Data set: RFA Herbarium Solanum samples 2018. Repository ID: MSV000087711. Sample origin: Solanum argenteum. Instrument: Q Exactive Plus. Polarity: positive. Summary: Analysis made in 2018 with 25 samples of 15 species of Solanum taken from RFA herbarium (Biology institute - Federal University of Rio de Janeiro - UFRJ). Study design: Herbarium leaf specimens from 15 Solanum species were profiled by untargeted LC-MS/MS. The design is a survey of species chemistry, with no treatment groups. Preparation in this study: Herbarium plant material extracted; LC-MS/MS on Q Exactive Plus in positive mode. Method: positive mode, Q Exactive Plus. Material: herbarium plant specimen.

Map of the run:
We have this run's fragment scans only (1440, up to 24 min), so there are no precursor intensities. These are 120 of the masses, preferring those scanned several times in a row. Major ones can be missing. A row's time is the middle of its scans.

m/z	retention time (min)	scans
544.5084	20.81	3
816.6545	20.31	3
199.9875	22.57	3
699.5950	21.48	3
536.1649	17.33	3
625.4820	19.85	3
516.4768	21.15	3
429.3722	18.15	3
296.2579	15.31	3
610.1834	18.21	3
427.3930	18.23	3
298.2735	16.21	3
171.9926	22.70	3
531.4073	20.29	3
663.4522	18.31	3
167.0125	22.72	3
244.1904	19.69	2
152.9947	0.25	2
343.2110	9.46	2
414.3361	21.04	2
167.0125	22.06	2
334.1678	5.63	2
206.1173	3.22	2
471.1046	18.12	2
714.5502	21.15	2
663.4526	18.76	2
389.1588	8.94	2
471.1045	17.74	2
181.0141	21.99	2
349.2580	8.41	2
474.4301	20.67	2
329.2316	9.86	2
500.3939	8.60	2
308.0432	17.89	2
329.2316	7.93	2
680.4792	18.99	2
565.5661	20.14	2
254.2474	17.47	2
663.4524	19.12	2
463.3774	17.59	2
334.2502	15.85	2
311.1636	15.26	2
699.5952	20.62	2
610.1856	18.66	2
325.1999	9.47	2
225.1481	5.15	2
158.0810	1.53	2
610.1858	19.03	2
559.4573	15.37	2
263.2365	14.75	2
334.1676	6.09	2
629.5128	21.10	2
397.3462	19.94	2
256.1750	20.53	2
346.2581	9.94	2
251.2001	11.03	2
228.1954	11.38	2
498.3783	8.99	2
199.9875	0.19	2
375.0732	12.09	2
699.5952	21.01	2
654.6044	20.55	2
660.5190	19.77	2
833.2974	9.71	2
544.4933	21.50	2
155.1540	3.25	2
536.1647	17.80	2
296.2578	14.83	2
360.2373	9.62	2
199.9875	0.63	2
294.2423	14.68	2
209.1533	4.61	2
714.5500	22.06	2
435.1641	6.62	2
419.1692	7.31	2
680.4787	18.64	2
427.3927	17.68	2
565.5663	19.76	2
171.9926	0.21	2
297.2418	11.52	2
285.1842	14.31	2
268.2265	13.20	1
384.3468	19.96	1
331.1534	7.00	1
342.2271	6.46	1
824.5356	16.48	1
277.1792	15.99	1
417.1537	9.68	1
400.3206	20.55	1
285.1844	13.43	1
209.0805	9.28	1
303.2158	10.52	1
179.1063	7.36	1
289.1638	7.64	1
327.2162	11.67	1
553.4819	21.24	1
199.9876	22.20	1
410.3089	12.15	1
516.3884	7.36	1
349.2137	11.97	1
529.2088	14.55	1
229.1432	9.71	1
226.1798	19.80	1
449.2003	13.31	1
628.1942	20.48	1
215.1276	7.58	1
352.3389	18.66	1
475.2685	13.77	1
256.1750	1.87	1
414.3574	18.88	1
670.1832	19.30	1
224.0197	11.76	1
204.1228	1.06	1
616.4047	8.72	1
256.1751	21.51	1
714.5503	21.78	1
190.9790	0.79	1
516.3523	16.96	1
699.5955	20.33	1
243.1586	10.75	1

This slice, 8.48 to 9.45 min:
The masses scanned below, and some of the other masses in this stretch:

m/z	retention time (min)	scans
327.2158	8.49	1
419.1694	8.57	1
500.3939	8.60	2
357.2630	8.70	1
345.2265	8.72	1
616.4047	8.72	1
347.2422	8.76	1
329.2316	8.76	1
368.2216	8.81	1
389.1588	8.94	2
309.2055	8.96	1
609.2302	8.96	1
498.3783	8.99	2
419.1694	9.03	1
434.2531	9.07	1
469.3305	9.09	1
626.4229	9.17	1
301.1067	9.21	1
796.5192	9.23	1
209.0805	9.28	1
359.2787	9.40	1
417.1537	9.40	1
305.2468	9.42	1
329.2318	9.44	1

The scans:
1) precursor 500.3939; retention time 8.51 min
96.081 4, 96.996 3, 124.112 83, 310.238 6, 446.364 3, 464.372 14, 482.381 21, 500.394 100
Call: Formula only (level 4): C28H53NO6, [M+H]+.
Assigned peaks: 500.394 precursor; 464.372 C28H50NO4+ (loss of 2 H2O); 310.238 C18H32NO3+; 124.112 C8H14N+; 96.081 C6H10N+

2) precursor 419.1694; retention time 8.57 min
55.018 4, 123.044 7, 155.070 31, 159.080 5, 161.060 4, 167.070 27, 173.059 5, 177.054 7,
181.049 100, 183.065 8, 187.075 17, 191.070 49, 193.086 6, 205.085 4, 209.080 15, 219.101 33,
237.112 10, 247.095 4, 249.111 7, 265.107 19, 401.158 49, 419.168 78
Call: Ion C22H27O8+, likely [M+H]+ of C22H26O8; structure open. Estimated probability 0.91.
Possible structures for C22H26O8 [M+H]+ (probability): syringaresinol, COc1cc(C2OCC3C(c4cc(OC)c(O)c(OC)c4)OCC23)cc(OC)c1O 0.08; COc1cc(C(=O)C2COC(c3cc(OC)c(O)c(OC)c3)C2C)cc(OC)c1O (in silico) 0.04; other 0.88
Assigned peaks: 419.168 precursor; 401.158 C22H25O7+ (loss of H2O); 265.107 C14H17O5+; 249.111 C14H17O4+; 247.095 C14H15O4+; 237.112 C13H17O4+; 219.101 C13H15O3+; 209.080 C11H13O4+; 205.085 C12H13O3+; 193.086 C11H13O3+; 191.070 C11H11O3+; 187.075 C12H11O2+; 183.065 C9H11O4+; 181.049 C9H9O4+; 177.054 C10H9O3+; 173.059 C11H9O2+; 167.070 C9H11O3+; 159.080 C11H11O+; 155.070 C8H11O3+; 123.044 C7H7O2+; 55.018 C3H3O+

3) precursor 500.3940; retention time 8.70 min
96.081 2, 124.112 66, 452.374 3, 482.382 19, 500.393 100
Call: Formula only (level 4): C28H53NO6, [M+H]+.
Assigned peaks: 500.393 precursor; 482.382 C28H52NO5+ (loss of H2O); 124.112 C8H14N+

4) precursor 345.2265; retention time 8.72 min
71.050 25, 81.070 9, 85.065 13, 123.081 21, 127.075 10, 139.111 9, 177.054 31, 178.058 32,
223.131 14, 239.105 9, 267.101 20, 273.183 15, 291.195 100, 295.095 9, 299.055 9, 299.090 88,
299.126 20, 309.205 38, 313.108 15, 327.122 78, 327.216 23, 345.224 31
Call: The ion is C18H33O6+. This scan alone may not settle the call.

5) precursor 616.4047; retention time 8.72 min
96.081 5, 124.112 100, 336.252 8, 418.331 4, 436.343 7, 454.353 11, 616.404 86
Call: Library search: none. Candidate ion formulas, none certain: C32H58NO10+ 0.90. If right, neutral C32H57NO10, [M+H]+. Assuming C32H58NO10+: assigned product ions: 454.353 C26H48NO5+, 418.331 C26H44NO3+, 336.252 C20H34NO3+, 124.112 C8H14N+, 96.081 C6H10N+. Mass differences fit C6H10O5 to 454.353.

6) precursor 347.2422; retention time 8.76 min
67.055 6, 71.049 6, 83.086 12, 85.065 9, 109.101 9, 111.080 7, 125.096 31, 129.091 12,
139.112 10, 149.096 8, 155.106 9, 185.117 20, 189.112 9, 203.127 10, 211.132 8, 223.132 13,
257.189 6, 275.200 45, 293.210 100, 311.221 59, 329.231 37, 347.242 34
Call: Ion C18H35O6+, likely [M+H]+ of C18H34O6; structure open. Estimated probability 0.99.
Assigned peaks: 347.242 precursor; 329.231 C18H33O5+ (loss of H2O); 311.221 C18H31O4+ (loss of 2 H2O); 293.210 C18H29O3+ (loss of 3 H2O); 275.200 C18H27O2+; 257.189 C18H25O+; 203.127 C10H19O4+; 189.112 C9H17O4+; 185.117 C10H17O3+; 155.106 C9H15O2+; 149.096 C10H13O+; 139.112 C9H15O+; 129.091 C7H13O2+; 125.096 C8H13O+; 111.080 C7H11O+; 109.101 C8H13+; 85.065 C5H9O+; 83.086 C6H11+; 71.049 C4H7O+; 67.055 C5H7+

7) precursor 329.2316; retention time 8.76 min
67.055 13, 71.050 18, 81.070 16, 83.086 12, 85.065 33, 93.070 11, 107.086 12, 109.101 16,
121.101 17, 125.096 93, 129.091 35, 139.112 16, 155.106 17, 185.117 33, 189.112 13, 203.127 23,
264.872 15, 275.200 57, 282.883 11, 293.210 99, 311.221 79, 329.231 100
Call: Appears at about the same time as scan 6, and together they fit one molecule, C18H34O6, as [M+H]+ there and [M+H-H2O]+ here. That would make the ion C18H33O5+.
Assigned peaks: 329.231 precursor; 311.221 C18H31O4+ (loss of H2O); 293.210 C18H29O3+ (loss of 2 H2O); 275.200 C18H27O2+ (loss of 3 H2O); 203.127 C10H19O4+; 189.112 C9H17O4+; 185.117 C10H17O3+; 155.106 C9H15O2+; 139.112 C9H15O+; 129.091 C7H13O2+; 125.096 C8H13O+; 121.101 C9H13+; 109.101 C8H13+; 107.086 C8H11+; 93.070 C7H9+; 85.065 C5H9O+; 83.086 C6H11+; 81.070 C6H9+; 71.050 C4H7O+; 67.055 C5H7+

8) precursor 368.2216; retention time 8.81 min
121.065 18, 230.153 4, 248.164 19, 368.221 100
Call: The ion is C23H30NO3+. Estimated probability 0.97.
Assigned peaks: 368.221 precursor; 248.164 C15H22NO2+; 230.153 C15H20NO+; 121.065 C8H9O+

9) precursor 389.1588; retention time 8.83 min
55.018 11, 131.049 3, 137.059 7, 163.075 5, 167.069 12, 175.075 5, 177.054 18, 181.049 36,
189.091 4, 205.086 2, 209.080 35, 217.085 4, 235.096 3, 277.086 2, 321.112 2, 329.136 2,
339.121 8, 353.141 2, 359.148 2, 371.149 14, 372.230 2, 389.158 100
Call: Ion C21H25O7+, likely [M+H]+ of C21H24O7; structure open. Estimated probability 0.72. Class: Furanoid lignans.
Possible structures for C21H24O7 [M+H]+ (probability): Medioresil, COc1cc(C2OCC3C(c4cc(OC)c(O)c(OC)c4)OCC23)ccc1O 0.12; COc1cc(CC2COCC2C(=O)c2cc(OC)c(O)c(OC)c2)ccc1O (in silico) 0.11; other 0.77
Assigned peaks: 389.158 precursor; 371.149 C21H23O6+ (loss of H2O); 359.148 C20H23O6+ (loss of CH2O); 321.112 C20H17O4+; 277.086 C18H13O3+; 235.096 C13H15O4+; 217.085 C13H13O3+; 209.080 C11H13O4+; 205.086 C12H13O3+; 189.091 C12H13O2+; 181.049 C9H9O4+; 177.054 C10H9O3+; 175.075 C11H11O2+; 167.069 C9H11O3+; 163.075 C10H11O2+; 137.059 C8H9O2+; 131.049 C9H7O+; 55.018 C3H3O+

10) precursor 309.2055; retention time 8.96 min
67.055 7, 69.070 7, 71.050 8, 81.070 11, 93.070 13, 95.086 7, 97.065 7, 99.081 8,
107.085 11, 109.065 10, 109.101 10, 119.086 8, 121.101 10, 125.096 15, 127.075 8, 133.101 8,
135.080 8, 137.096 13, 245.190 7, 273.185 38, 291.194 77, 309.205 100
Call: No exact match. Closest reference: FA 18:2;O3 ([M+H-2H2O]+ 293.2111), shifted by +15.9949 (+O). Ion formula C18H29O4+. Reads as an extra oxygen (hydroxylated or oxidized form). The scaffold is a hypothesis.
Assigned peaks: 309.205 precursor; 291.194 C18H27O3+ (loss of H2O); 273.185 C18H25O2+ (loss of 2 H2O); 245.190 C17H25O+ (loss of CH2O2 + H2O); 137.096 C9H13O+; 135.080 C9H11O+; 133.101 C10H13+; 125.096 C8H13O+; 121.101 C9H13+; 119.086 C9H11+; 109.101 C8H13+; 109.065 C7H9O+; 107.085 C8H11+; 99.081 C6H11O+; 97.065 C6H9O+; 95.086 C7H11+; 93.070 C7H9+; 81.070 C6H9+; 71.050 C4H7O+; 69.070 C5H9+; 67.055 C5H7+

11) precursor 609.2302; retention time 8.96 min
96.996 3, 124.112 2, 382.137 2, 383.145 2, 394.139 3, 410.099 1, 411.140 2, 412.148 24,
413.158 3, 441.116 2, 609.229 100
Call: Ion C31H38NaO11+, likely [M+Na]+ of C31H38O11; structure open. Estimated probability 0.95.
Possible structures for C31H38O11 [M+Na]+ (probability): COc1cc(C(O)C(CO)Oc2c(OC)cc(C3Oc4c(OC)cc(CCCO)cc4C3CO)cc2OC)ccc1O 0.36; COc1cc(CC2COC(c3cc(OC)c(OC(CO)C(O)c4ccc(O)c(OC)c4)c(OC)c3)C2CO)ccc1O 0.05; COc1ccc(C(O)C(CO)Oc2c(OC)cc(C3Oc4c(OC)cc(CCCO)cc4C3CO)cc2OC)cc1O 0.04; other 0.55
Assigned peaks: 609.229 precursor; 441.116 C21H22NaO9+; 412.148 C21H25NaO7+•; 411.140 C21H24NaO7+; 394.139 C21H23NaO6+•

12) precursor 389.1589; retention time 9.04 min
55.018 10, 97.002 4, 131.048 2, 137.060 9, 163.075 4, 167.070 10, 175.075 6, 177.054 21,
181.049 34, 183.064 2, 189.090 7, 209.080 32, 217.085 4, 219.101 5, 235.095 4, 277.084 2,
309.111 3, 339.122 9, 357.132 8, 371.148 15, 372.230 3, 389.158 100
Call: Ion C21H25O7+, likely [M+H]+ of C21H24O7; structure open. Estimated probability 0.77.
Possible structures for C21H24O7 [M+H]+ (probability): Medioresil, COc1cc(C2OCC3C(c4cc(OC)c(O)c(OC)c4)OCC23)ccc1O 0.12; COc1cc(CC2COCC2C(=O)c2cc(OC)c(O)c(OC)c2)ccc1O (in silico) 0.06; other 0.82
Assigned peaks: 389.158 precursor; 371.148 C21H23O6+ (loss of H2O); 339.122 C20H19O5+; 309.111 C19H17O4+; 219.101 C13H15O3+; 217.085 C13H13O3+; 209.080 C11H13O4+; 189.090 C12H13O2+; 183.064 C9H11O4+; 181.049 C9H9O4+; 177.054 C10H9O3+; 175.075 C11H11O2+; 167.070 C9H11O3+; 163.075 C10H11O2+; 137.060 C8H9O2+; 55.018 C3H3O+

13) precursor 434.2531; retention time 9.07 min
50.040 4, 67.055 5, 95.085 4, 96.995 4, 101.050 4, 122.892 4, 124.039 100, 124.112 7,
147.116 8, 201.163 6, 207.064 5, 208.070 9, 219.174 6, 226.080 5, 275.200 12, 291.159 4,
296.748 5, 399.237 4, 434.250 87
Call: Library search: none. Formula: undetermined. By mass alone: 124.112 C8H14N+, 124.039 C6H6NO2+.

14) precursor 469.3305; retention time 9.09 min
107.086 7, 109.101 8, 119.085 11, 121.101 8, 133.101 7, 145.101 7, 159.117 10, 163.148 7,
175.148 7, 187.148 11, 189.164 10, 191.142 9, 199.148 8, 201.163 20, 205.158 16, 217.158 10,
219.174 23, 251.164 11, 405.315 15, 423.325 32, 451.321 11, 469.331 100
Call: The ion is C30H45O4+. Estimated probability 1.00. Class: Prenol lipids.
Assigned peaks: 469.331 precursor; 451.321 C30H43O3+ (loss of H2O); 423.325 C29H43O2+ (loss of CH2O2); 405.315 C29H41O+ (loss of CH2O2 + H2O); 251.164 C15H23O3+; 219.174 C15H23O+; 217.158 C15H21O+; 205.158 C14H21O+; 201.163 C15H21+; 199.148 C15H19+; 191.142 C13H19O+; 189.164 C14H21+; 187.148 C14H19+; 175.148 C13H19+; 163.148 C12H19+; 159.117 C12H15+; 145.101 C11H13+; 133.101 C10H13+; 121.101 C9H13+; 119.085 C9H11+; 109.101 C8H13+; 107.086 C8H11+

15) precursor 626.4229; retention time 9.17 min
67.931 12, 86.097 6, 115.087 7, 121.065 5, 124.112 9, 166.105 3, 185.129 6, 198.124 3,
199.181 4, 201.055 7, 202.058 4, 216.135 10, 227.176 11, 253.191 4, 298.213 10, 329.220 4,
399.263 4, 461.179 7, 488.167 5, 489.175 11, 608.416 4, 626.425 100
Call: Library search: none. Formula: undetermined. By mass alone: 124.112 C8H14N+, 121.065 C8H9O+, 115.087 C5H11N2O+.

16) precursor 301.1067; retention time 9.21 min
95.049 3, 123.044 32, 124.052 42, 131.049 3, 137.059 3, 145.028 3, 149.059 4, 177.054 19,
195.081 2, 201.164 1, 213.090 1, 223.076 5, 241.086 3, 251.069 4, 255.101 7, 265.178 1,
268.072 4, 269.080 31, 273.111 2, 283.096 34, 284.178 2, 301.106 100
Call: Ion C17H17O5+, likely [M+H]+ of C17H16O5; structure open. Estimated probability 0.86.
Possible structures for C17H16O5 [M+H]+ (probability): COc1cc(C=C(C=O)Oc2ccccc2OC)ccc1O 0.42; 2,3-bis(4-hydroxy-3-methoxyphenyl)prop-2-enal, COc1cc(C=C(C=O)c2ccc(O)c(OC)c2)ccc1O 0.03; other 0.55
Assigned peaks: 301.106 precursor; 283.096 C17H15O4+ (loss of H2O); 273.111 C16H17O4+ (loss of CO); 269.080 C16H13O4+ (loss of CH4O); 255.101 C16H15O3+ (loss of CH2O2); 251.069 C16H11O3+; 241.086 C15H13O3+ (loss of C2H4O2); 223.076 C15H11O2+ (loss of C2H6O3); 195.081 C14H11O+; 177.054 C10H9O3+; 149.059 C9H9O2+; 145.028 C9H5O2+; 137.059 C8H9O2+; 131.049 C9H7O+; 124.052 C7H8O2+•; 123.044 C7H7O2+; 95.049 C6H7O+

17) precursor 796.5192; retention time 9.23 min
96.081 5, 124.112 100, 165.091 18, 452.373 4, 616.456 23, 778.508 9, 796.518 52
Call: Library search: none. Formula: undetermined. Mass differences fit C6H12O6 to 616.456. By mass alone: 165.091 C10H13O2+, 124.112 C8H14N+.

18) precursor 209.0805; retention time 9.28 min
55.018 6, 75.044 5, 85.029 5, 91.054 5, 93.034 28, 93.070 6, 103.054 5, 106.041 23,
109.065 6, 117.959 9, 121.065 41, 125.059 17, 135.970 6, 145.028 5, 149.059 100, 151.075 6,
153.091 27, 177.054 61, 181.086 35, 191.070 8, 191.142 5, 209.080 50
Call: The ion is C11H13O4+. Estimated probability 1.00.
Assigned peaks: 209.080 precursor; 191.070 C11H11O3+ (loss of H2O); 181.086 C10H13O3+ (loss of CO); 177.054 C10H9O3+ (loss of CH4O); 153.091 C9H13O2+ (loss of C2O2); 151.075 C9H11O2+ (loss of C2H2O2); 149.059 C9H9O2+ (loss of C2H4O2); 145.028 C9H5O2+; 125.059 C7H9O2+ (loss of C4H4O2); 121.065 C8H9O+ (loss of C3H4O3); 109.065 C7H9O+; 106.041 C7H6O+•; 103.054 C8H7+; 93.070 C7H9+; 93.034 C6H5O+; 91.054 C7H7+; 85.029 C4H5O2+; 75.044 C3H7O2+; 55.018 C3H3O+

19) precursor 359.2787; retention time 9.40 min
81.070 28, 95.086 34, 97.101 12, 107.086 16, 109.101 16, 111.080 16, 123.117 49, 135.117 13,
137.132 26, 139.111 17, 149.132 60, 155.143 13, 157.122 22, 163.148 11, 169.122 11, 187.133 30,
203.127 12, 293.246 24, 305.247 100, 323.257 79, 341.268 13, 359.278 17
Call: The ion is C20H39O5+. Estimated probability 1.00.
Assigned peaks: 359.278 precursor; 341.268 C20H37O4+ (loss of H2O); 323.257 C20H35O3+ (loss of 2 H2O); 305.247 C20H33O2+ (loss of 3 H2O); 293.246 C19H33O2+; 203.127 C10H19O4+; 187.133 C10H19O3+; 169.122 C10H17O2+; 163.148 C12H19+; 157.122 C9H17O2+; 155.143 C10H19O+; 149.132 C11H17+; 139.111 C9H15O+; 137.132 C10H17+; 135.117 C10H15+; 123.117 C9H15+; 111.080 C7H11O+; 109.101 C8H13+; 107.086 C8H11+; 97.101 C7H13+; 95.086 C7H11+; 81.070 C6H9+

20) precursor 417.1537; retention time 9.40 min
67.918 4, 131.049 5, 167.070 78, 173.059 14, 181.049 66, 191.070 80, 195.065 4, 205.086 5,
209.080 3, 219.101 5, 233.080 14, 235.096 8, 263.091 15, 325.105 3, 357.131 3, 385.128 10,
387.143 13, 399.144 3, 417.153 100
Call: The ion is C22H25O8+. Estimated probability 1.00.
Assigned peaks: 417.153 precursor; 387.143 C21H23O7+ (loss of CH2O); 385.128 C21H21O7+ (loss of CH4O); 263.091 C14H15O5+; 235.096 C13H15O4+; 233.080 C13H13O4+; 219.101 C13H15O3+; 205.086 C12H13O3+; 195.065 C10H11O4+; 191.070 C11H11O3+; 181.049 C9H9O4+; 173.059 C11H9O2+; 167.070 C9H11O3+; 131.049 C9H7O+

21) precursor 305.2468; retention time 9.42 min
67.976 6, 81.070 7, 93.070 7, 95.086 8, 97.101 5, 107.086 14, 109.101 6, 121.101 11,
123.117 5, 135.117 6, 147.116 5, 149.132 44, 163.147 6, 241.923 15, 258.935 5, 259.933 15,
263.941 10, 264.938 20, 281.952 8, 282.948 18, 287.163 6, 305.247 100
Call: The ion is C20H33O2+. Estimated probability 1.00.
Assigned peaks: 305.247 precursor; 163.147 C12H19+; 149.132 C11H17+; 147.116 C11H15+; 135.117 C10H15+; 123.117 C9H15+; 121.101 C9H13+; 109.101 C8H13+; 107.086 C8H11+; 97.101 C7H13+; 95.086 C7H11+; 93.070 C7H9+; 81.070 C6H9+

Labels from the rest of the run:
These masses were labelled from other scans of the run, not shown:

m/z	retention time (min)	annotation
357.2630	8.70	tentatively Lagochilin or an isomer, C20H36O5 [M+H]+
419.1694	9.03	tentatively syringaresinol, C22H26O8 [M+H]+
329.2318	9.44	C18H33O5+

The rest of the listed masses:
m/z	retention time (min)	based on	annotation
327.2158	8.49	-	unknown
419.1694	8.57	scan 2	probably C22H26O8 [M+H]+
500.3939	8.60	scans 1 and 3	probably C28H53NO6 [M+H]+
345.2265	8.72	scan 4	probably C18H33O6+
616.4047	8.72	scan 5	unknown
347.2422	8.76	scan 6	probably C18H34O6 [M+H]+
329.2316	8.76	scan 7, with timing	probably [M+H-H2O]+ of the molecule that gives 347.2422 (C18H34O6)
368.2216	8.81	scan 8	C23H30NO3+
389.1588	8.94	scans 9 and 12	probably C21H24O7 [M+H]+
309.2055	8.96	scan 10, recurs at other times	C18H29O4+ (perhaps background, or a peak's tail)
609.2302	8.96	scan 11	probably C31H38O11 [M+Na]+
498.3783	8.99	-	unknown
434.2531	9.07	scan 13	unknown
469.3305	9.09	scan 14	C30H45O4+
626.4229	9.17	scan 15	unknown
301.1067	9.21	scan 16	probably C17H16O5 [M+H]+
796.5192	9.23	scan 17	unknown
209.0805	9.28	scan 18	C11H13O4+
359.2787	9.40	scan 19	C20H39O5+
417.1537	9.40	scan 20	C22H25O8+
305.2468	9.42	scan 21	C20H33O2+

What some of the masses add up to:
- At 8.76 min, 2 masses probably come from one molecule, C18H34O6: 347.2422 [M+H]+ and 329.2316 [M+H-H2O]+.